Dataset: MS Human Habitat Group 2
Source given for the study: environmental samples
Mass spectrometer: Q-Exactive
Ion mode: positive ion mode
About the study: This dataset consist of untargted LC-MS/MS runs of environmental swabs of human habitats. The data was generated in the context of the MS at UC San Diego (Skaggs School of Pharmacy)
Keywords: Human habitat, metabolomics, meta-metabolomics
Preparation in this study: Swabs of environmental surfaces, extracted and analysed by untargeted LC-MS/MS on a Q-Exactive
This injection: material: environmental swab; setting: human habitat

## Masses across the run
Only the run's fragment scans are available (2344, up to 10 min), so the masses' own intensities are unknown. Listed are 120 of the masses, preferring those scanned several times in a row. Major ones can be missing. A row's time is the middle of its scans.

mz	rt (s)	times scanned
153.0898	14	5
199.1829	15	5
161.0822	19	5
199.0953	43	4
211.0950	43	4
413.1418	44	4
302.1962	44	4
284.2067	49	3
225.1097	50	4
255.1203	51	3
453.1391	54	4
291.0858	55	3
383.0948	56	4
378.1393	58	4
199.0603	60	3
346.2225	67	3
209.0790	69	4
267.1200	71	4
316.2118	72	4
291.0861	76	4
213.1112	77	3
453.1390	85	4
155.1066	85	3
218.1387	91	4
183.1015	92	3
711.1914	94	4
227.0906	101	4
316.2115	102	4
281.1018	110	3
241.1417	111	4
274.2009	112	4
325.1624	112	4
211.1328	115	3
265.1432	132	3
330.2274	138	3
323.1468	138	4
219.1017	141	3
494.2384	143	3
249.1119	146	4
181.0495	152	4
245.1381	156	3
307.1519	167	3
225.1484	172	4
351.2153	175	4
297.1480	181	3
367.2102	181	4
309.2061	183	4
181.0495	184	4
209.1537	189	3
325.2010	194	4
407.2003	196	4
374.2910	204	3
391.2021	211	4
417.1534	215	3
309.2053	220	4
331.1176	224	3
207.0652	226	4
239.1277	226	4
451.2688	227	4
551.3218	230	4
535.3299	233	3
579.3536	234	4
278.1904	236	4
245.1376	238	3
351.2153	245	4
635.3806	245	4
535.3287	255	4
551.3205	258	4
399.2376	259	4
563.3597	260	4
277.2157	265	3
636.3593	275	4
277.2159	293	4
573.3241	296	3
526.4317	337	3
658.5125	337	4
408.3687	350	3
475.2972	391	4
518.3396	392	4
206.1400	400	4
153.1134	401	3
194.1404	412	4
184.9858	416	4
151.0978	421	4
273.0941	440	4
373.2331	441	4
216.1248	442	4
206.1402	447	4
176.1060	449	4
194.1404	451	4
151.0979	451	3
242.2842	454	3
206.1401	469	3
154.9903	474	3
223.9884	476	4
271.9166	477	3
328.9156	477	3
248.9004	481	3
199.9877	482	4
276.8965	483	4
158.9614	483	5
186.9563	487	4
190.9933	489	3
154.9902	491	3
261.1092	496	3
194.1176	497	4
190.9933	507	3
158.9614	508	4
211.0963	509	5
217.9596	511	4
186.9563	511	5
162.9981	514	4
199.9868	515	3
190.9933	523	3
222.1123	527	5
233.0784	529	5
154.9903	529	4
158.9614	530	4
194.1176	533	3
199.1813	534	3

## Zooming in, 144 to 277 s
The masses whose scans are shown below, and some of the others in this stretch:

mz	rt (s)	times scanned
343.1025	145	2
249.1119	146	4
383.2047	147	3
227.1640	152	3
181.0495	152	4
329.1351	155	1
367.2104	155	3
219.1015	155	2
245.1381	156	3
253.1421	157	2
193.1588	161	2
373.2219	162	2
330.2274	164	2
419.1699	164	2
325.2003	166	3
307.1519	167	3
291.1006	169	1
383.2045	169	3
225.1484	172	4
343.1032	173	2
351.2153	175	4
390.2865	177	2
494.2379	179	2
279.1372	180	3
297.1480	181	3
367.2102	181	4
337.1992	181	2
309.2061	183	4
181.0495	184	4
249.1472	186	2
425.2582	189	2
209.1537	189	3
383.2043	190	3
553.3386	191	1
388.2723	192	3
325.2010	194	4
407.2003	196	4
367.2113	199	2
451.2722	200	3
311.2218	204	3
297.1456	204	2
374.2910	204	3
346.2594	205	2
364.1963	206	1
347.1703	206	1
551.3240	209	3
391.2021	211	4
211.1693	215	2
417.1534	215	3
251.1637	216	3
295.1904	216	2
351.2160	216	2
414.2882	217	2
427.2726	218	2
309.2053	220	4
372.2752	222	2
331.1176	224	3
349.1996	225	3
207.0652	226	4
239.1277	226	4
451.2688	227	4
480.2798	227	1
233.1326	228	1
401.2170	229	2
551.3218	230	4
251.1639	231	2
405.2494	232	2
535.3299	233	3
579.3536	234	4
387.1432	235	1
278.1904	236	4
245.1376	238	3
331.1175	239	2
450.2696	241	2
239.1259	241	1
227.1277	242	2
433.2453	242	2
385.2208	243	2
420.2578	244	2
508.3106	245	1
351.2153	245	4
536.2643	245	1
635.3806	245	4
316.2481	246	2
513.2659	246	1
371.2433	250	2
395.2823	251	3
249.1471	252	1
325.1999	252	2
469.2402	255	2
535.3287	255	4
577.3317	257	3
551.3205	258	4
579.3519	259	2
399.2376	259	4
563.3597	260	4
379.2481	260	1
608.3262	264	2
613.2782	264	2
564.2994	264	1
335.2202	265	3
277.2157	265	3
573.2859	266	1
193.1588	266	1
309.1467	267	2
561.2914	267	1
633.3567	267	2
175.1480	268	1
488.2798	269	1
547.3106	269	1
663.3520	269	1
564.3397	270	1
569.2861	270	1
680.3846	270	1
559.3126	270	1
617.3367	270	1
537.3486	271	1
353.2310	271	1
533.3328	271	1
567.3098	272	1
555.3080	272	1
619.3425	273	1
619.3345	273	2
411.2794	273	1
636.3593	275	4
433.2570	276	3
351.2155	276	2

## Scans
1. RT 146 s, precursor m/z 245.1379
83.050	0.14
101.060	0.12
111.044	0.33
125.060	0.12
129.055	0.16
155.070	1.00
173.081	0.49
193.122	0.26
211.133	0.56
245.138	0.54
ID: Ion formula probably C12H21O5+. This scan alone may not settle the call. Confidence 0.82.

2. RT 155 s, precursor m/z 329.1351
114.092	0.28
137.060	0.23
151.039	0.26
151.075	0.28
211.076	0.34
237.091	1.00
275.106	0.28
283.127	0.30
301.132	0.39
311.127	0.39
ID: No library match. No formula scored well. Fragments with one fitting formula: 114.092 C6H12NO+.

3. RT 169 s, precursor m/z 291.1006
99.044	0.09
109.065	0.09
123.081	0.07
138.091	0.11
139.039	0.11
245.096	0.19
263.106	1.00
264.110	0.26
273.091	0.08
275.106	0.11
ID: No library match. Tentative formulas, best first: C11H19N2O5S+, score 0.55; C19H15O3+, score 0.45. Top candidate: [M+H]+ of C11H18N2O5S. Under C11H19N2O5S+: peaks explained: 263.106 C10H19N2O4S+, 245.096 C10H17N2O3S+, 139.039 C7H7O3+, 138.091 C8H12NO+. Neutral losses: CO to 263.106, CH2O2 to 245.096.

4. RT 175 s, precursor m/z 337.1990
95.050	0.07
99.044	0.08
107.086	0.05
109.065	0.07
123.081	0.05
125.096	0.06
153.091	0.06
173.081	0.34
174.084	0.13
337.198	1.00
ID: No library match. No formula scored well. Fragments with one fitting formula: 109.065 C7H9O+, 107.086 C8H11+, 99.044 C5H7O2+, 95.050 C6H7O+.

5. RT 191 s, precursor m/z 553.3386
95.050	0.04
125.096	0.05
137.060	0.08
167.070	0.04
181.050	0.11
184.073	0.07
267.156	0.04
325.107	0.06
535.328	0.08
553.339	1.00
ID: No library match. No formula scored well. Neutral losses: H2O to 535.328. Fragments with one fitting formula: 95.050 C6H7O+.

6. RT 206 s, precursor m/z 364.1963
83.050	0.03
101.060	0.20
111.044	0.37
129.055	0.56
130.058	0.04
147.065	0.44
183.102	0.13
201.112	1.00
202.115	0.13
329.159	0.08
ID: Assigned product ions: 201.112 C10H17O4+, 147.065 C6H11O4+, 129.055 C6H9O3+, 111.044 C6H7O2+. [M+NH4]+ of C16H26O8; best candidate, uncertain: 6-[4-(5-carboxypentanoyloxy)butoxy]-6-oxohexanoic acid, O=C(O)CCCCC(=O)OCCCCOC(=O)CCCCC(=O)O. Confidence 0.63.
Chance of each structure for C16H26O8 [M+NH4]+:
- 6-[4-(5-carboxypentanoyloxy)butoxy]-6-oxohexanoic acid, O=C(O)CCCCC(=O)OCCCCOC(=O)CCCCC(=O)O: 0.63
- 6-[3-(5-carboxypentanoyloxy)butoxy]-6-oxohexanoic acid, CC(CCOC(=O)CCCCC(=O)O)OC(=O)CCCCC(=O)O: 0.15
- not listed: 0.22

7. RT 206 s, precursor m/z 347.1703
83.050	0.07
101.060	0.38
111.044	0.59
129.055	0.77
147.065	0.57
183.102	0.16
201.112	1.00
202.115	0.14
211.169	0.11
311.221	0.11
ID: Elutes with scan 6, and together they fit one molecule, C16H26O8, as [M+NH4]+ there and [M+H]+ here. So this ion is probably C16H27O8+.
Chance of each structure for C16H26O8 [M+H]+:
- 6-[4-(5-carboxypentanoyloxy)butoxy]-6-oxohexanoic acid, O=C(O)CCCCC(=O)OCCCCOC(=O)CCCCC(=O)O: 0.46
- 6-[3-(5-carboxypentanoyloxy)butoxy]-6-oxohexanoic acid, CC(CCOC(=O)CCCCC(=O)O)OC(=O)CCCCC(=O)O: 0.15
- CC(COC(=O)CCCCC(=O)O)COC(=O)CCCCC(=O)O: 0.05
- not listed: 0.34

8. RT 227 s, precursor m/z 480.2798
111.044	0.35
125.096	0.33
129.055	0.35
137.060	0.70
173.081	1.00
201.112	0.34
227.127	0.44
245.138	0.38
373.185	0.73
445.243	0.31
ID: Fragment formulas: 227.127 C12H19O4+, 173.081 C8H13O4+, 137.060 C8H9O2+. Likely formula C22H38O10 ([M+NH4]+, ion C22H42NO10+). Confidence 0.98.

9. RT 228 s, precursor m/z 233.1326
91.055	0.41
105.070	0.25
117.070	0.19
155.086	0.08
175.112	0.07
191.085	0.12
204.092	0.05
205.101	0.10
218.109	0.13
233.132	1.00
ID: Assigned product ions: 205.101 C16H13+, 191.085 C15H11+, 155.086 C12H11+, 117.070 C9H9+, 105.070 C8H9+, 91.055 C7H7+. The ion is C18H17+. Confidence 1.00.

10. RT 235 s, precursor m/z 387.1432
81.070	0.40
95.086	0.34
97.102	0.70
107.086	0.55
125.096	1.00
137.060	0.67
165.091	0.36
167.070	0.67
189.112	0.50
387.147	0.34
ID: Assigned product ions: 167.070 C9H11O3+, 137.060 C8H9O2+, 97.102 C7H13+. Level 4: C21H23O7+.

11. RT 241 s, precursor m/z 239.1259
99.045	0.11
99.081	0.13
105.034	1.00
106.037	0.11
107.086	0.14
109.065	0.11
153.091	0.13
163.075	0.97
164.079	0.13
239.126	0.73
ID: Likely formula C11H20O4 ([M+Na]+, ion C11H20NaO4+). This ion alone may not settle the call. Confidence 0.91.

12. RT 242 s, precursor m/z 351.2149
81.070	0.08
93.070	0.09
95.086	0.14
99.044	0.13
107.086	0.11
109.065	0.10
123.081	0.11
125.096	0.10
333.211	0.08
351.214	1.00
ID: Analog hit: FA 18:3;O2 | [M+H-H2O]+ | delta +58.0055 | +C2H2O2. That gives C20H31O5+. The link is tentative.

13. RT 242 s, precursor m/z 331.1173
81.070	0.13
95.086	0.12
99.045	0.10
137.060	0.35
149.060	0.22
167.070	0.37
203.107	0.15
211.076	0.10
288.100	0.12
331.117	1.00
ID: Fragment formulas: 167.070 C9H11O3+, 149.060 C9H9O2+, 137.060 C8H9O2+. Likely formula C18H18O6 ([M+H]+, ion C18H19O6+). Confidence 0.81.

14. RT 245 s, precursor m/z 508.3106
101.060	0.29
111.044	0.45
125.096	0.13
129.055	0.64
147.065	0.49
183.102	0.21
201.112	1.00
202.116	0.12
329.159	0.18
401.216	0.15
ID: Fragments: 201.112 C10H17O4+, 183.102 C10H15O3+, 147.065 C6H11O4+, 129.055 C6H9O3+, 111.044 C6H7O2+, 101.060 C5H9O2+. [M+NH4]+ of C24H42O10, probably O=C(CCCCC(=O)OCCCCOC(=O)CCCCC(=O)OCCCCO)OCCCCO. Confidence 0.74. Class: Carboxylic acids and derivatives.
Chance of each structure for C24H42O10 [M+NH4]+:
- O=C(CCCCC(=O)OCCCCOC(=O)CCCCC(=O)OCCCCO)OCCCCO: 0.74
- not listed: 0.26

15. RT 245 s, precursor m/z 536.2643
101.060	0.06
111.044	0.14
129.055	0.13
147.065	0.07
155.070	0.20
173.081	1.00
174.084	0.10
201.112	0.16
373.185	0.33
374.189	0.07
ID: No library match. No formula scored well. Fragments with one fitting formula: 155.070 C8H11O3+, 129.055 C6H9O3+, 111.044 C6H7O2+, 101.060 C5H9O2+.

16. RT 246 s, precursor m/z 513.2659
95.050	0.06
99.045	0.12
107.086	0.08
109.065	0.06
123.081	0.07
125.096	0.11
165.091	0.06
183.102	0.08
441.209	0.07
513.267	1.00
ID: Elutes with scan 14, and together they fit one molecule, C24H42O10, as [M+NH4]+ there and [M+Na]+ here. [M+Na]+ of C24H42O10; best candidate, uncertain: O=C(CCCCC(=O)OCCCCOC(=O)CCCCC(=O)OCCCCO)OCCCCO. This ion alone may not settle the call. Confidence 0.52.

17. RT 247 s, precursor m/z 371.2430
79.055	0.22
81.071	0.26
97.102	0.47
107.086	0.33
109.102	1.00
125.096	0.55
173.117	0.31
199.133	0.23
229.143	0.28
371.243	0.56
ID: Formula C20H34O6 ([M+H]+), rings plus double bonds: 4. No structure assigned.

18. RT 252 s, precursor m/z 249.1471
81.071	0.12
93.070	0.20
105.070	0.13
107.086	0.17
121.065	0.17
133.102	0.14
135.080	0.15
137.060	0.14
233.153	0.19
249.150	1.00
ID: The ion is C15H21O3+. May be an in-source fragment. Confidence 0.94.

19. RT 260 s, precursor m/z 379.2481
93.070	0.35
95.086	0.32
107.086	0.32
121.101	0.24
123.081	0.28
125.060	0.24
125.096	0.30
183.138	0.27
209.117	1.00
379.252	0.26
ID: Assigned product ions: 209.117 C12H17O3+, 183.138 C11H19O2+, 125.060 C7H9O2+, 107.086 C8H11+, 95.086 C7H11+, 93.070 C7H9+. Likely formula C22H34O5 ([M+H]+, ion C22H35O5+). Confidence 0.84.

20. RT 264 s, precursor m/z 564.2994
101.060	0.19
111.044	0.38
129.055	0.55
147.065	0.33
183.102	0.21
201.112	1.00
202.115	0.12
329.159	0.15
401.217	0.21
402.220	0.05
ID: Assigned product ions: 201.112 C10H17O4+, 129.055 C6H9O3+. Likely formula C26H42O12 ([M+NH4]+, ion C26H46NO12+). Confidence 0.98.
Chance of each structure for C26H42O12 [M+NH4]+:
- O=C(O)CCCCC(=O)OCCCCOC(=O)CCCCC(=O)OCCCCOC(=O)CCCCC(=O)O (in silico): 0.18
- not listed: 0.82

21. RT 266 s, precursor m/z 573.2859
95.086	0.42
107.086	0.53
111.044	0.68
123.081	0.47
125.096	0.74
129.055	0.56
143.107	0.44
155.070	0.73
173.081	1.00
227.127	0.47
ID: Ion formula probably C30H46NaO7S+. The call may need more than this one scan. Confidence 0.66.

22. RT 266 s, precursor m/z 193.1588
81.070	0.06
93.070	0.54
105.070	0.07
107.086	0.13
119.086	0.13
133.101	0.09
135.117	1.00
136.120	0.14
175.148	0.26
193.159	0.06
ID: Fragment formulas: 175.148 C13H19+, 135.117 C10H15+, 107.086 C8H11+, 93.070 C7H9+. Likely formula C13H20O ([M+H]+, ion C13H21O+). Confidence 0.79.
Chance of each structure for C13H20O [M+H]+:
- Ionone, CC(=O)C=CC1C(C)=CCCC1(C)C: 0.10
- 1-(3-methyl-6-prop-1-en-2-ylcyclohex-2-en-1-yl)propan-2-one, C=C(C)C1CCC(C)=CC1CC(C)=O: 0.05
- pseudoionone, CC(=O)C=CC=C(C)CCC=C(C)C: 0.04
- not listed: 0.81

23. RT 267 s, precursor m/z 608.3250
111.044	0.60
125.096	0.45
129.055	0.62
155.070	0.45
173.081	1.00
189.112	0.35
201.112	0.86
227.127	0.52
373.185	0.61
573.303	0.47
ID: Likely formula C28H46O13 ([M+NH4]+, ion C28H50NO13+). Confidence 0.84. Class: Carboxylic acids and derivatives. This scan alone may not settle the call.
Chance of each structure for C28H46O13 [M+NH4]+:
- O=C(O)CCCCC(=O)OCCCCOC(=O)CCCCC(=O)OCCCCOC(=O)CCCCC(=O)OCCO (in silico): 0.15
- not listed: 0.85

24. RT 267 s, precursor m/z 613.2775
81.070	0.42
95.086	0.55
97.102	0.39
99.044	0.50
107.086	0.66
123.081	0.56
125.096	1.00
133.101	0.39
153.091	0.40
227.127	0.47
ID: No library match. No formula scored well. Fragments with one fitting formula: 107.086 C8H11+, 99.044 C5H7O2+, 97.102 C7H13+, 95.086 C7H11+, 81.070 C6H9+.

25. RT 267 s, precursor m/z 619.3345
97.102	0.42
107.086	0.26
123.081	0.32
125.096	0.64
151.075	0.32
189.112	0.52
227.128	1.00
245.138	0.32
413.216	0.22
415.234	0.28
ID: Fragment formulas: 227.128 C12H19O4+, 189.112 C9H17O4+, 151.075 C9H11O2+, 97.102 C7H13+. Ion formula probably C30H51O13+.

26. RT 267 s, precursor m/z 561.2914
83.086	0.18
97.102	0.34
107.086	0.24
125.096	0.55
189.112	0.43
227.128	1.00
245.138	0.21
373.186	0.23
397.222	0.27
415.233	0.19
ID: Assigned ions: 227.128 C12H19O4+, 189.112 C9H17O4+, 97.102 C7H13+. Ion formula probably C27H45O12+.

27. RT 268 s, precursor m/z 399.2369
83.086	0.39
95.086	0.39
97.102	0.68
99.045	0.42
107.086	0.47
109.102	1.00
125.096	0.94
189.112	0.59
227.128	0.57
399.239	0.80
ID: Ion formula probably C21H35O7+. This scan alone may not settle the call. Confidence 0.87.

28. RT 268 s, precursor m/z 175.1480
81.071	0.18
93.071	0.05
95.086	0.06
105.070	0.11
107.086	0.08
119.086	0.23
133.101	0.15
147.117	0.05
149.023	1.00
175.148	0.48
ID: Comes out with scan 22, and together they fit one molecule, C13H20O, as [M+H]+ there and [M+H-H2O]+ here. That would make the ion C13H19+.

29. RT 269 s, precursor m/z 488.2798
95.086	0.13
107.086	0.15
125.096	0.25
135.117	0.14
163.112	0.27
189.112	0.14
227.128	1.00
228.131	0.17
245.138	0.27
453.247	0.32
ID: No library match. No formula scored well. Fragments with one fitting formula: 163.112 C11H15O+, 135.117 C10H15+, 107.086 C8H11+, 95.086 C7H11+.

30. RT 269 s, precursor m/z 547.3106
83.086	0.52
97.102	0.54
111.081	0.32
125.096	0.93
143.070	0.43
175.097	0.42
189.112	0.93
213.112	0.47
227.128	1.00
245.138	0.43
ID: Fragment formulas: 245.138 C12H21O5+, 227.128 C12H19O4+, 213.112 C11H17O4+, 189.112 C9H17O4+, 97.102 C7H13+, 83.086 C6H11+. Ion formula probably C27H47O11+.

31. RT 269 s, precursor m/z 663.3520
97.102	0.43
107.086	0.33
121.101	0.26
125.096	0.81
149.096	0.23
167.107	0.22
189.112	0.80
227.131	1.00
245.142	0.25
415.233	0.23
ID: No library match. No formula scored well. Fragments with one fitting formula: 107.086 C8H11+, 97.102 C7H13+.

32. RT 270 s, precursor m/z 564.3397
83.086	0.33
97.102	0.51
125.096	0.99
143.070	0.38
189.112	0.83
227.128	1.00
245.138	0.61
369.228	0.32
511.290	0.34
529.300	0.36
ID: Peaks explained: 227.128 C12H19O4+, 189.112 C9H17O4+. The ion is C27H50NO11+. Confidence 1.00.

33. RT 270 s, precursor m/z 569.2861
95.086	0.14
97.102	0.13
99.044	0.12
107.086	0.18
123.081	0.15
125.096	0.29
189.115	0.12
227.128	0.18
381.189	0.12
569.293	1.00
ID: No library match. No formula scored well. Fragments with one fitting formula: 107.086 C8H11+, 99.044 C5H7O2+, 97.102 C7H13+, 95.086 C7H11+.

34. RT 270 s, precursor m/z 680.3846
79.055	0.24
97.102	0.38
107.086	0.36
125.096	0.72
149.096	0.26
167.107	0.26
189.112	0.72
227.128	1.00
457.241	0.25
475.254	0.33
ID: Fragment formulas: 227.128 C12H19O4+, 189.112 C9H17O4+, 97.102 C7H13+. The ion is C32H58NO14+. Confidence 0.97.

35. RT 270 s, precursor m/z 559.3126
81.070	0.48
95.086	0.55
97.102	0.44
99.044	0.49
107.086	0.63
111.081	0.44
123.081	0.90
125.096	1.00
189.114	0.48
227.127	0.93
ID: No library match. Tentative formulas, best first: C28H47O11+, score 0.57; C29H43N4O7+, score 0.29. Top candidate: [M+H]+ of C28H46O11. Fragments with one fitting formula: 107.086 C8H11+, 99.044 C5H7O2+, 97.102 C7H13+, 95.086 C7H11+, 81.070 C6H9+.

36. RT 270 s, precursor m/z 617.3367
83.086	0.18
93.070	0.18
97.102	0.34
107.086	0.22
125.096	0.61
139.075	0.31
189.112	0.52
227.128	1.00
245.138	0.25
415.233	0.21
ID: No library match. No formula scored well. Fragments with one fitting formula: 107.086 C8H11+, 97.102 C7H13+, 93.070 C7H9+, 83.086 C6H11+.

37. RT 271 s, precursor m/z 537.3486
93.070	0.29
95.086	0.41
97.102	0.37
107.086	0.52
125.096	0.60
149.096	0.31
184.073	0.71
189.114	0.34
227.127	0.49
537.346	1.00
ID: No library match. No formula scored well. Fragments with one fitting formula: 107.086 C8H11+, 97.102 C7H13+, 95.086 C7H11+, 93.070 C7H9+.

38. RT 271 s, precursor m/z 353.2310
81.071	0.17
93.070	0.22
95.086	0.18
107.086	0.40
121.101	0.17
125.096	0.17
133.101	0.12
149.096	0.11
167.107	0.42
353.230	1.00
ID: Assigned product ions: 167.107 C10H15O2+, 107.086 C8H11+, 95.086 C7H11+, 93.070 C7H9+, 81.071 C6H9+. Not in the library, but it fragments like Sterebin A (CC(=O)C=CC1C(C)(O)C(O)C(O)C2C(C)(C)CCCC21C) offset by +42.0106 = +C2H2O. Formula C20H32O5, [M+H]+. The formula is firmer than the structure.

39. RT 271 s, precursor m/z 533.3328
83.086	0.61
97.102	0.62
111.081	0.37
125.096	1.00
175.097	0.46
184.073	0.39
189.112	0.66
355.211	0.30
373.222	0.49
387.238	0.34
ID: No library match. Tentative formulas, best first: C28H45N4O6+, score 0.15. Fragments with one fitting formula: 111.081 C7H11O+, 97.102 C7H13+, 83.086 C6H11+.

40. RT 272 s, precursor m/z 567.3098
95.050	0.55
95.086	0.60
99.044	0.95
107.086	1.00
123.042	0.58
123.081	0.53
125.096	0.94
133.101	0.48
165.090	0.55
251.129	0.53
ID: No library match. Tentative formulas, best first: C37H43O5+, score 0.70. Under C37H43O5+: assigned ions: 251.129 C14H19O4+, 107.086 C8H11+, 99.044 C5H7O2+, 95.086 C7H11+, 95.050 C6H7O+.

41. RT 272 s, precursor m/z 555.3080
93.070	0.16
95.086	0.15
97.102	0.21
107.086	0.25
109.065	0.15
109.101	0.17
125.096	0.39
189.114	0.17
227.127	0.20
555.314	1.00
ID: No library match. No formula scored well. Fragments with one fitting formula: 109.101 C8H13+, 107.086 C8H11+, 97.102 C7H13+, 95.086 C7H11+, 93.070 C7H9+.

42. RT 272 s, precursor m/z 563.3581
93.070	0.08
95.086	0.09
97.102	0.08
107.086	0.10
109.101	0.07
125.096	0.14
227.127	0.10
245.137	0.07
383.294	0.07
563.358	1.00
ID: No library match. Tentative formulas, best first: C32H51O8+, score 0.87. Under C32H51O8+: fragment formulas: 227.127 C12H19O4+, 107.086 C8H11+, 95.086 C7H11+. Neutral losses: C6H12O6 to 383.294.

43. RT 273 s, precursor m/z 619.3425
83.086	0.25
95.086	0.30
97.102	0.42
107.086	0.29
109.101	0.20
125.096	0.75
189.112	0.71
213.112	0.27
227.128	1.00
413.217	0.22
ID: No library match. Tentative formulas, best first: C29H51N2O12+, score 0.17. Fragments with one fitting formula: 109.101 C8H13+, 107.086 C8H11+, 97.102 C7H13+, 95.086 C7H11+, 83.086 C6H11+.

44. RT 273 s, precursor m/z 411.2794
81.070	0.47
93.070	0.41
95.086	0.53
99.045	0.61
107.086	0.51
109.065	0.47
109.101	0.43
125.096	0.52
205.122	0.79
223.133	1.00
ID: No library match. No formula scored well. Fragments with one fitting formula: 109.065 C7H9O+, 107.086 C8H11+, 99.045 C5H7O2+, 95.086 C7H11+, 81.070 C6H9+.

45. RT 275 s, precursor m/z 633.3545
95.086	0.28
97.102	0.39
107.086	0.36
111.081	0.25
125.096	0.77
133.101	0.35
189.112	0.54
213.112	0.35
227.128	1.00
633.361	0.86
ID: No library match. Tentative formulas, best first: C35H54O8P+, score 0.32. Fragments with one fitting formula: 111.081 C7H11O+, 107.086 C8H11+, 97.102 C7H13+, 95.086 C7H11+.

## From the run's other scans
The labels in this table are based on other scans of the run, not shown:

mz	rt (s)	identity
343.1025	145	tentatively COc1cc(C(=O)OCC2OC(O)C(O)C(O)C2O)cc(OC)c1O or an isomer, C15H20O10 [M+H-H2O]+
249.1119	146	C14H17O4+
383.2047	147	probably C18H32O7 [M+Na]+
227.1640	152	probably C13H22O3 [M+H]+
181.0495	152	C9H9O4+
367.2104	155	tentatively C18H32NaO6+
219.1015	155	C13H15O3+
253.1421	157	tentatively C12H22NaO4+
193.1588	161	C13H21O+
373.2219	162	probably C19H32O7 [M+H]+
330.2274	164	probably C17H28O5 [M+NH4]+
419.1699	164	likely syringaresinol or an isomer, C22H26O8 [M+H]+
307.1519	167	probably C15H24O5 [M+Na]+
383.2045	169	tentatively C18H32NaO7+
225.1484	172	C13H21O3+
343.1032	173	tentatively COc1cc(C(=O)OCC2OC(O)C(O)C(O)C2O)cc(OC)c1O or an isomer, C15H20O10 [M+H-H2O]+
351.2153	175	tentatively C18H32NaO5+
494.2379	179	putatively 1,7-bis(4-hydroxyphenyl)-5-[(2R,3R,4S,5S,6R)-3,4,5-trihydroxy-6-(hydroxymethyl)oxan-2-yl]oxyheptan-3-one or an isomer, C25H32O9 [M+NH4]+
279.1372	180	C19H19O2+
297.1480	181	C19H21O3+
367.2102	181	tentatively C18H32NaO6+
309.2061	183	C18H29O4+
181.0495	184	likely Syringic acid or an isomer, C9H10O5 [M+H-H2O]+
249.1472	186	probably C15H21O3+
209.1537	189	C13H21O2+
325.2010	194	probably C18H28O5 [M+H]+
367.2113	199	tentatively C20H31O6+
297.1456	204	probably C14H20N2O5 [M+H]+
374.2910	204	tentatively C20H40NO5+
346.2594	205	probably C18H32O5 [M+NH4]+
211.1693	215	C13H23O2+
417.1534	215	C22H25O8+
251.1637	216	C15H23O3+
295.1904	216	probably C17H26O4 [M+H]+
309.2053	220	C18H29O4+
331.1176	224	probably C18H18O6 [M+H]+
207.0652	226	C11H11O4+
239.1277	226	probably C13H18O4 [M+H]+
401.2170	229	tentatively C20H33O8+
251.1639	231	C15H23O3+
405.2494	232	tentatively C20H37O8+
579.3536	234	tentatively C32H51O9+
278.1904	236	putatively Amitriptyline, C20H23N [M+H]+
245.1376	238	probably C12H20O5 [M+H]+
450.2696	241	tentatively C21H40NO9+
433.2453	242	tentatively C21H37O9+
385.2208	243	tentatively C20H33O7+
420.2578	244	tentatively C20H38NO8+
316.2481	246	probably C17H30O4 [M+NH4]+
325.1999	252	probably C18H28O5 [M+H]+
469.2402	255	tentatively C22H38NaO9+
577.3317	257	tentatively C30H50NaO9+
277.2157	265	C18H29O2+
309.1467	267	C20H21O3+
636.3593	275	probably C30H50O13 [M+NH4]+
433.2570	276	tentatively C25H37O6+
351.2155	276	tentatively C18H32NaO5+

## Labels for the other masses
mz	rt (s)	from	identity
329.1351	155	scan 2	unassigned
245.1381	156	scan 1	tentatively C12H21O5+
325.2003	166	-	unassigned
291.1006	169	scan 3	unassigned
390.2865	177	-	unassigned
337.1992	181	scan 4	unassigned
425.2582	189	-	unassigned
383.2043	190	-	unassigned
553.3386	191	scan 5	unassigned
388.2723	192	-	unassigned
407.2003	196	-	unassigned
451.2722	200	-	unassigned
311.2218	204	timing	probably [M+H-H2O]+ of the molecule that gives 346.2594 (C18H32O5)
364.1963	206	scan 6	tentatively 6-[4-(5-carboxypentanoyloxy)butoxy]-6-oxohexanoic acid, C16H26O8 [M+NH4]+, usually a lab contaminant
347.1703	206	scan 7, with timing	probably [M+H]+ of the molecule that gives 364.1963 (C16H26O8), usually a lab contaminant
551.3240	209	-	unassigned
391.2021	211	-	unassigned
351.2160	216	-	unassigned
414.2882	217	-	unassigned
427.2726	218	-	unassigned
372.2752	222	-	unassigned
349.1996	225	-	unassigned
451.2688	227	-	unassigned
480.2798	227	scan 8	probably C22H38O10 [M+NH4]+
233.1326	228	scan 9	C18H17+
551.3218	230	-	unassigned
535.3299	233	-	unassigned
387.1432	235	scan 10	C21H23O7+
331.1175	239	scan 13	probably C18H18O6 [M+H]+
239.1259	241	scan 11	probably C11H20O4 [M+Na]+
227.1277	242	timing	probably [M+H-H2O]+ of the molecule that gives 245.1376 (C12H20O5)
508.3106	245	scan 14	likely O=C(CCCCC(=O)OCCCCOC(=O)CCCCC(=O)OCCCCO)OCCCCO, C24H42O10 [M+NH4]+, usually a lab contaminant
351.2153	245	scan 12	C20H31O5+
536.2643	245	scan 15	unassigned
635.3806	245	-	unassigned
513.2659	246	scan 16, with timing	probably [M+Na]+ of the molecule that gives 508.3106 (C24H42O10), usually a lab contaminant
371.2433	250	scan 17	probably C20H34O6 [M+H]+
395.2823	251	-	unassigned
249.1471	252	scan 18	probably C15H21O3+
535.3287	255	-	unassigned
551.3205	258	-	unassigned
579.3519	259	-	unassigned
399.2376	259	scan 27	tentatively C21H35O7+
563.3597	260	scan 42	unassigned
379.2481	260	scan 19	probably C22H34O5 [M+H]+
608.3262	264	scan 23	probably C28H46O13 [M+NH4]+
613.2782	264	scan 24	unassigned
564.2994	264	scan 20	probably C26H42O12 [M+NH4]+
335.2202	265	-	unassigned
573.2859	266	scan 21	tentatively C30H46NaO7S+
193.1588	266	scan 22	probably C13H20O [M+H]+
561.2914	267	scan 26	tentatively C27H45O12+
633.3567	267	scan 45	unassigned
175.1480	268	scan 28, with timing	probably [M+H-H2O]+ of the molecule that gives 193.1588 (C13H20O)
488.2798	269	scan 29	unassigned
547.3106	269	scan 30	tentatively C27H47O11+
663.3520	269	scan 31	unassigned
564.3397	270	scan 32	C27H50NO11+
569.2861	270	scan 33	unassigned
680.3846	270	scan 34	C32H58NO14+
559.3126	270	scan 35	unassigned
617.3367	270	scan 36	unassigned
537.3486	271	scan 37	unassigned
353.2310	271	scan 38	probably C20H32O5 [M+H]+
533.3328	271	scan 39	unassigned
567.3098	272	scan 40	unassigned
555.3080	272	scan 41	unassigned
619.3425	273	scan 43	unassigned
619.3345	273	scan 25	tentatively C30H51O13+
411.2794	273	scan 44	unassigned

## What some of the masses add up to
- At 205 s, 2 masses probably come from one molecule, C18H32O5: 346.2594 [M+NH4]+ and 311.2218 [M+H-H2O]+.
- At 206 s, 2 masses probably come from one molecule, tentatively 6-[4-(5-carboxypentanoyloxy)butoxy]-6-oxohexanoic acid (C16H26O8), usually a lab contaminant: 364.1963 [M+NH4]+ and 347.1703 [M+H]+.
- At 238 s, 2 masses probably come from one molecule, C12H20O5: 245.1376 [M+H]+ and 227.1277 [M+H-H2O]+.
- At 245 s, 2 masses probably come from one molecule, likely O=C(CCCCC(=O)OCCCCOC(=O)CCCCC(=O)OCCCCO)OCCCCO (C24H42O10), usually a lab contaminant: 508.3106 [M+NH4]+ and 513.2659 [M+Na]+.
- At 266 s, 2 masses probably come from one molecule, C13H20O: 193.1588 [M+H]+ and 175.1480 [M+H-H2O]+.